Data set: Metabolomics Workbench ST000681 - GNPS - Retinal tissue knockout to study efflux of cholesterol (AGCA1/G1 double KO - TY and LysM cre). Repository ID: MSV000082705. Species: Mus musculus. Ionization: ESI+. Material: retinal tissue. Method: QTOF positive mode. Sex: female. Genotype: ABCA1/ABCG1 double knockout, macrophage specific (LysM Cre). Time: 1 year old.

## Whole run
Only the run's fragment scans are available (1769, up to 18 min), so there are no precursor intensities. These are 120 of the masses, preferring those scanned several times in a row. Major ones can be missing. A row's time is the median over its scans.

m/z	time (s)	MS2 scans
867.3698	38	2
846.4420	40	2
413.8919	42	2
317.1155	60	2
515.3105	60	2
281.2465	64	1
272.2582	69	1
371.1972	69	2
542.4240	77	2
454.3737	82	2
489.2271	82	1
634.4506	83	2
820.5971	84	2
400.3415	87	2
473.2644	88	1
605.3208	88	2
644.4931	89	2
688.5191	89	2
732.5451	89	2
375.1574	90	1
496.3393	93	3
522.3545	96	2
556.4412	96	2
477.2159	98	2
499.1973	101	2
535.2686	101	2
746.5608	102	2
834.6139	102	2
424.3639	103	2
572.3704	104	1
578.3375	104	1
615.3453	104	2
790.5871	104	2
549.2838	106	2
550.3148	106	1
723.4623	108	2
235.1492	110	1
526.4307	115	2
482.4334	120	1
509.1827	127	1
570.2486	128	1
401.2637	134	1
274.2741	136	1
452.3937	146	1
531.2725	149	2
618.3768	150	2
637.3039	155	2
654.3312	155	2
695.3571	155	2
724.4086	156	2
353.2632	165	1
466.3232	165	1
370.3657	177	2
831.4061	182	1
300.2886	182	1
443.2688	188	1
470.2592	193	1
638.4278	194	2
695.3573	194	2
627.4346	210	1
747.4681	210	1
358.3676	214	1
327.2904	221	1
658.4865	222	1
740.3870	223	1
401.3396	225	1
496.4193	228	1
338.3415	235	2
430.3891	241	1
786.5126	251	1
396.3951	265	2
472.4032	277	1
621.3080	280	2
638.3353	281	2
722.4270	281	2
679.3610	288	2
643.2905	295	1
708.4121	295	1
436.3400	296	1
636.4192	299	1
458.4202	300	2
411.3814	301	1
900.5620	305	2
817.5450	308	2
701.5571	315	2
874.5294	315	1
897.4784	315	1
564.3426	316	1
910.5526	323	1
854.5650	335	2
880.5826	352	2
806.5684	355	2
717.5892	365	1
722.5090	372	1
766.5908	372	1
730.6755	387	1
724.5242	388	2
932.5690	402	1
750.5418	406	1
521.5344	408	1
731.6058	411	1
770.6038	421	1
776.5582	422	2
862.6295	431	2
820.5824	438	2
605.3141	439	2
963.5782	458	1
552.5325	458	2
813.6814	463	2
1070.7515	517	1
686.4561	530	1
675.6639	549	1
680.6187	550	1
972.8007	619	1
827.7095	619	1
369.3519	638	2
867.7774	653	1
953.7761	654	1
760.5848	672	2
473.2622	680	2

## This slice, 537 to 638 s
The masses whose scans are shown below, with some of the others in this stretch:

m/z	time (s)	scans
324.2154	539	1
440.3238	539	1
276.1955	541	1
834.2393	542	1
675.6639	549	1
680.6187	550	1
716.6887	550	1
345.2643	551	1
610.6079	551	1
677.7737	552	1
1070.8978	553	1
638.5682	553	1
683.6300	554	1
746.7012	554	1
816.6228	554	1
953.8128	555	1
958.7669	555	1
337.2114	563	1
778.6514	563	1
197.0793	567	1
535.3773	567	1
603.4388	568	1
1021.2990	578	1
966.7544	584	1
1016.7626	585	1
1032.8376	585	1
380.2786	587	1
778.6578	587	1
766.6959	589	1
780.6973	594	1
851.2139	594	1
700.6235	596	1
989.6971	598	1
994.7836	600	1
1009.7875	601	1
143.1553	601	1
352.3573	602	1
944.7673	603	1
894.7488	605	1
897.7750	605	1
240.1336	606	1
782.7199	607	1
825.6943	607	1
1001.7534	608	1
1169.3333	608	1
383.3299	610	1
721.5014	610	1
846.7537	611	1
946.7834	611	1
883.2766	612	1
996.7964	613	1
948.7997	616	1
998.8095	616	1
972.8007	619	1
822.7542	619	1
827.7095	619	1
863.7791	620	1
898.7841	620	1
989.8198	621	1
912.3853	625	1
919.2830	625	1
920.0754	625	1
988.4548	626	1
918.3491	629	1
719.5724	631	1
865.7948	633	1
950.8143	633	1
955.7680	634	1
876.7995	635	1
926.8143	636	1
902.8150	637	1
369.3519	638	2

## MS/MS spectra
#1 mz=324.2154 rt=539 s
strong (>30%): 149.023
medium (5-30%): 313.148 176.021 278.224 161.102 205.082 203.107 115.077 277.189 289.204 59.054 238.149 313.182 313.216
Ion formula probably C18H30NO4+.

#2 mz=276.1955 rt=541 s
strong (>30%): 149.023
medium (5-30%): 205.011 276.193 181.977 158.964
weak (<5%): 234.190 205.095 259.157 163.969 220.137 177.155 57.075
Ion formula probably C17H26NO2+. This ion alone may not settle the call. Some main peaks are unassigned, so the spectrum may be mixed.

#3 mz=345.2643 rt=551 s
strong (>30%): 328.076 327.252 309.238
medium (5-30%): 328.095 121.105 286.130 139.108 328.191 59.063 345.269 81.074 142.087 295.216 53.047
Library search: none. No confident formula. By mass alone: 142.087 C7H12NO2+.

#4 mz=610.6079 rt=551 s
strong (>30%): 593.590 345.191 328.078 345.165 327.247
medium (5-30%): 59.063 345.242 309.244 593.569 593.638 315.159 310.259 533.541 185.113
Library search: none. No confident formula.

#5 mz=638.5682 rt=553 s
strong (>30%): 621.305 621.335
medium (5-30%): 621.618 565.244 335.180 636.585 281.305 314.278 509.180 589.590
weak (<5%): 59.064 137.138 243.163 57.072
Ion formula probably C39H76NO5+. A better scan would help confirm this.

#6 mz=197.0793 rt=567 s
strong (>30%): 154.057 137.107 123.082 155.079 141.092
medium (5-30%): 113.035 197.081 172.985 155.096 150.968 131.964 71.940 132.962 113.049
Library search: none. No confident formula. By mass alone: 141.092 C8H13O2+.

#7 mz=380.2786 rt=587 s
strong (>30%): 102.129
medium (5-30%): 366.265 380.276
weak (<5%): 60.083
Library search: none. Ranked ion formulas (unconfirmed): C22H38NO4+, score 0.75. If right, neutral C22H37NO4, [M+H]+. Assuming C22H38NO4+: assigned product ions: 366.265 C21H36NO4+, 102.129 C6H16N+.

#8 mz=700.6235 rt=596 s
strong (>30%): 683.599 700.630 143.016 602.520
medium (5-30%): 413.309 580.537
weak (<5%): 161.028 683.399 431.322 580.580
Composition C42H86NO4S+; not identified further.
Peaks: m/z 700.630 precursor; m/z 683.599 C42H83O4S+ (NH3 lost); m/z 602.520 C35H72NO4S+ (C7H14 lost); m/z 161.028 C6H9O3S+; m/z 143.016 C6H7O2S+

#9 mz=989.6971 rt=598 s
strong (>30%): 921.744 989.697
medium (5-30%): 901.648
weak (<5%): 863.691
Ion formula probably C63H98KO6+. This ion alone may not settle the call.

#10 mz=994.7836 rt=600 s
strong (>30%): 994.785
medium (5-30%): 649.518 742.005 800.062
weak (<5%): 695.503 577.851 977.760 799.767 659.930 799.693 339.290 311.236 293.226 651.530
Level 3: TG 62:13 | C65H100O6 | [M+NH4]+.
Peaks: m/z 994.785 precursor; m/z 977.760 C65H101O6+ (NH3 lost); m/z 695.503 C47H67O4+; m/z 649.518 C43H69O4+; m/z 339.290 C21H39O3+; m/z 311.236 C22H31O+

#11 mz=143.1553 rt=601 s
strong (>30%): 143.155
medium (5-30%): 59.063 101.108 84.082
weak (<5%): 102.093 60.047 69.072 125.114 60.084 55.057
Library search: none. No confident formula. Losses from the precursor: C3H9N to 84.082. By mass alone: 101.108 C5H13N2+, 84.082 C5H10N+. Possible markers: 84.082 (lysine or pipecolate immonium).

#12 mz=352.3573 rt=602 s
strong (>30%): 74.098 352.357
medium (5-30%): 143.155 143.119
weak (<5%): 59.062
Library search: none. No confident formula. By mass alone: 143.155 C8H19N2+, 143.119 C7H15N2O+.

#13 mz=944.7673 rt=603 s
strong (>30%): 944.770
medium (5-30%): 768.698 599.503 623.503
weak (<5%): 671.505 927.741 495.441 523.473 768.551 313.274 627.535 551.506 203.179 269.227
triacylglycerol; TG 58:10; C61H98O6; [M+NH4]+.
Peaks: m/z 944.770 precursor; m/z 927.741 C61H99O6+ (NH3 lost); m/z 768.698 C51H92O4+•; m/z 671.505 C45H67O4+; m/z 627.535 C41H71O4+; m/z 623.503 C41H67O4+; m/z 599.503 C39H67O4+; m/z 551.506 C35H67O4+; m/z 523.473 C33H63O4+; m/z 495.441 C31H59O4+; m/z 313.274 C19H37O3+; m/z 269.227 C20H29+; m/z 203.179 C15H23+

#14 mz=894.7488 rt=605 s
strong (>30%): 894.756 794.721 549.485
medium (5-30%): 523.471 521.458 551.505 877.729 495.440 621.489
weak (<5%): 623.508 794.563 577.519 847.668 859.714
Composition C57H100NO6+; not identified further. Class: Glycerolipids.
Peaks: m/z 894.756 precursor; m/z 877.729 C57H97O6+ (NH3 lost); m/z 794.721 C56H92NO+; m/z 623.508 C41H67O4+; m/z 621.489 C41H65O4+; m/z 577.519 C37H69O4+; m/z 551.505 C35H67O4+; m/z 523.471 C33H63O4+; m/z 521.458 C33H61O4+; m/z 495.440 C31H59O4+

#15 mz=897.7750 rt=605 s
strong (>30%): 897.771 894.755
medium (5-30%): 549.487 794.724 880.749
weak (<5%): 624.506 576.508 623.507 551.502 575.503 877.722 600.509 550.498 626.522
Ion formula probably C57H102NO6+. What was isolated is the M+1 isotope of that ion.

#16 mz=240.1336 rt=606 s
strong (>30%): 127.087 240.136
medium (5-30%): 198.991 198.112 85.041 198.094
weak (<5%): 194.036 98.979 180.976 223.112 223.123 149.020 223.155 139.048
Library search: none. Ranked ion formulas (unconfirmed): C11H18N3O3+, score 0.13. By mass alone: 85.041 C3H5N2O+.

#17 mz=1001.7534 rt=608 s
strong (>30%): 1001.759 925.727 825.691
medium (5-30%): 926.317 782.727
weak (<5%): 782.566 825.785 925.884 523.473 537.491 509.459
Ion formula probably C65H102NaO6+.
Peaks: m/z 1001.759 precursor; m/z 782.727 C54H95NaO+•

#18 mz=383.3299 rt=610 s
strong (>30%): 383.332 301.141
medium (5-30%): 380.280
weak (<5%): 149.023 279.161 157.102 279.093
Ion formula probably C27H43O+. This spectrum alone may not be enough to confirm it. Some main peaks are unassigned, so the spectrum may be mixed.

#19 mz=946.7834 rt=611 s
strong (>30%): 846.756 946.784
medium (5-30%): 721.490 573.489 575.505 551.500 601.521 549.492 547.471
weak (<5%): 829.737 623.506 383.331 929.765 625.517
Composition C61H104NO6+; not identified further. Class: Glycerolipids.
Peaks: m/z 946.784 precursor; m/z 601.521 C39H69O4+; m/z 575.505 C37H67O4+; m/z 573.489 C37H65O4+; m/z 547.471 C35H63O4+

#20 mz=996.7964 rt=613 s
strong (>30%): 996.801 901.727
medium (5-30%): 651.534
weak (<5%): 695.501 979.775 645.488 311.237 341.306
triacylglycerol; TG 62:12; C65H102O6; [M+NH4]+.
Peaks: m/z 996.801 precursor; m/z 979.775 C65H103O6+ (NH3 lost); m/z 901.727 C59H97O6+ (C6H9N lost); m/z 651.534 C43H71O4+

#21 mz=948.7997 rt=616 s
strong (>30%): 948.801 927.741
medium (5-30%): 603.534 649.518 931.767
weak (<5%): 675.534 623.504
Lipid: TG 58:8 (C61H102O6, [M+NH4]+).
Peaks: m/z 948.801 precursor; m/z 649.518 C43H69O4+; m/z 603.534 C39H71O4+

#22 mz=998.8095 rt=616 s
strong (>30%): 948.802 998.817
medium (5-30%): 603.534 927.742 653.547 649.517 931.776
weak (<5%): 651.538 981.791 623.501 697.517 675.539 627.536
Ion formula probably C65H108NO6+.
Peaks: m/z 998.817 precursor; m/z 948.802 C61H106NO6+ (C4H2 lost); m/z 931.776 C61H103O6+ (C4H5N lost); m/z 927.742 C61H99O6+ (C4H9N lost); m/z 603.534 C39H71O4+

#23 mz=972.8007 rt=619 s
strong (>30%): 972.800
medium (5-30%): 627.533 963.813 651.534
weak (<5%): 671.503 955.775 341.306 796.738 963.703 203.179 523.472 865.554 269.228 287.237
Level 3: TG 60:10 | C63H102O6 | [M+NH4]+.
Peaks: m/z 972.800 precursor; m/z 955.775 C63H103O6+ (NH3 lost); m/z 671.503 C45H67O4+; m/z 651.534 C43H71O4+; m/z 341.306 C21H41O3+; m/z 287.237 C20H31O+; m/z 269.228 C20H29+; m/z 203.179 C15H23+

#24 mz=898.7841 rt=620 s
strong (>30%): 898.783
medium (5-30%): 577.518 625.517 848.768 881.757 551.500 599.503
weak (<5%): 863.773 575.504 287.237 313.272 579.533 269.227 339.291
Composition C57H104NO6+; not identified further. Class: Glycerolipids.
Peaks: m/z 898.783 precursor; m/z 881.757 C57H101O6+ (NH3 lost); m/z 863.773 C57H101NO4+•; m/z 848.768 C53H102NO6+ (C4H2 lost); m/z 625.517 C41H69O4+; m/z 599.503 C39H67O4+; m/z 579.533 C37H71O4+; m/z 577.518 C37H69O4+; m/z 575.504 C37H67O4+; m/z 339.291 C21H39O3+; m/z 287.237 C20H31O+; m/z 269.227 C20H29+

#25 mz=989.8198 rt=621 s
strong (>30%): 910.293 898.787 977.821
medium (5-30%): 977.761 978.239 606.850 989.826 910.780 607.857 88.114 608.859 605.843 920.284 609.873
Ion formula probably C63H109N2O6+. This ion alone may not settle the call. Some main peaks are unassigned, so the spectrum may be mixed.

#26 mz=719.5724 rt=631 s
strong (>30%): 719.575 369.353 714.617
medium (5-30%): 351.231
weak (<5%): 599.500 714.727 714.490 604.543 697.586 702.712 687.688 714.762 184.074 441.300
Lipid CE 22:6 (C49H76O2, [M+Na]+); chains and positions are not fixed. This ion alone may not settle the call.
Peaks: m/z 719.575 precursor; m/z 351.231 C22H32NaO2+

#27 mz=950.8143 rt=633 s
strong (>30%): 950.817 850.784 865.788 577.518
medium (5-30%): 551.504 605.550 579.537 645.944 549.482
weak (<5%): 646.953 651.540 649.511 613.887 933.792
Composition C61H108NO6+; not identified further. Class: Glycerolipids.
Peaks: m/z 950.817 precursor; m/z 651.540 C43H71O4+; m/z 605.550 C39H73O4+; m/z 579.537 C37H71O4+; m/z 577.518 C37H69O4+; m/z 551.504 C35H67O4+

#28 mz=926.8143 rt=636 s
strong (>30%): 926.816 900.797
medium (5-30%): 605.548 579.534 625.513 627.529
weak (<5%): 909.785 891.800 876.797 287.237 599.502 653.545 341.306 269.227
Ion formula probably C59H108NO6+.

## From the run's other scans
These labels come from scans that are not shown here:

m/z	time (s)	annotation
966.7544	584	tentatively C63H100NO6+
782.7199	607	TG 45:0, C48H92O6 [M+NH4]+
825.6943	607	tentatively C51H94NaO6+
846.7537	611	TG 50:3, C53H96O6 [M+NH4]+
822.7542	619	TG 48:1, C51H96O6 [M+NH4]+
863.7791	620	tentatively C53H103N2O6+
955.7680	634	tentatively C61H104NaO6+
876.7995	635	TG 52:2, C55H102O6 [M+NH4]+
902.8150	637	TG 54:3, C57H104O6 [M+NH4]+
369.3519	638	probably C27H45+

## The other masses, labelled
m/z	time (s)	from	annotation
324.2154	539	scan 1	tentatively C18H30NO4+
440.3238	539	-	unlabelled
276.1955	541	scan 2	tentatively C17H26NO2+ (the spectrum may be mixed)
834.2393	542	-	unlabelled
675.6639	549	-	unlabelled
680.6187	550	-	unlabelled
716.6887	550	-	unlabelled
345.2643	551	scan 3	unlabelled
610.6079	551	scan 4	unlabelled
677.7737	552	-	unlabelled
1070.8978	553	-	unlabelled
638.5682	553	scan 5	tentatively C39H76NO5+
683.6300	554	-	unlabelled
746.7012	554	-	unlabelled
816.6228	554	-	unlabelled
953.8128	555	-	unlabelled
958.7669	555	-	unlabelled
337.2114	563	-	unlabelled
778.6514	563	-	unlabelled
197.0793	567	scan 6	unlabelled
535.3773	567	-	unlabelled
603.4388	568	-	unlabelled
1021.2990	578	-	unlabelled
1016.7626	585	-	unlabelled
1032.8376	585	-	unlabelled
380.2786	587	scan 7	unlabelled
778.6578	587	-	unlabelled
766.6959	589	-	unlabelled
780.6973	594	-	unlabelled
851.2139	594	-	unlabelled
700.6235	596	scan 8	C42H86NO4S+
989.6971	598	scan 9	tentatively C63H98KO6+
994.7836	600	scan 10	TG 62:13, C65H100O6 [M+NH4]+
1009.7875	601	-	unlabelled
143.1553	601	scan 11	unlabelled
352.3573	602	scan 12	unlabelled
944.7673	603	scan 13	TG 58:10, C61H98O6 [M+NH4]+
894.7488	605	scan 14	C57H100NO6+
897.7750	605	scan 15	perhaps an isotope peak of C57H102NO6+
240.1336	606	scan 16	unlabelled
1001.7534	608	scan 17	tentatively C65H102NaO6+
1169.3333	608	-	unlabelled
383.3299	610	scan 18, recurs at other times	tentatively C27H43O+ (the spectrum may be mixed) (perhaps background, or a peak's tail)
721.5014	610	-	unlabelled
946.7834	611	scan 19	C61H104NO6+
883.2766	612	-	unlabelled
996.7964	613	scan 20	TG 62:12, C65H102O6 [M+NH4]+
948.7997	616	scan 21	TG 58:8, C61H102O6 [M+NH4]+
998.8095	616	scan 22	tentatively C65H108NO6+
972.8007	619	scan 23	TG 60:10, C63H102O6 [M+NH4]+
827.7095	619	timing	probably [M+Na]+ of the molecule that gives 822.7542 (TG 48:1)
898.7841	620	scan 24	C57H104NO6+
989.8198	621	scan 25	tentatively C63H109N2O6+ (the spectrum may be mixed)
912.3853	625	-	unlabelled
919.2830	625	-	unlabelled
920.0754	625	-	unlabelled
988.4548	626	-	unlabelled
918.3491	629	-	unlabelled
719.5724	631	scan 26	likely CE 22:6, C49H76O2 [M+Na]+
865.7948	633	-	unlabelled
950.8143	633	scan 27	C61H108NO6+
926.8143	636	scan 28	tentatively C59H108NO6+

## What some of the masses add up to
- At 619 s, 2 masses probably come from one molecule, TG 48:1 (C51H96O6): 822.7542 [M+NH4]+ and 827.7095 [M+Na]+.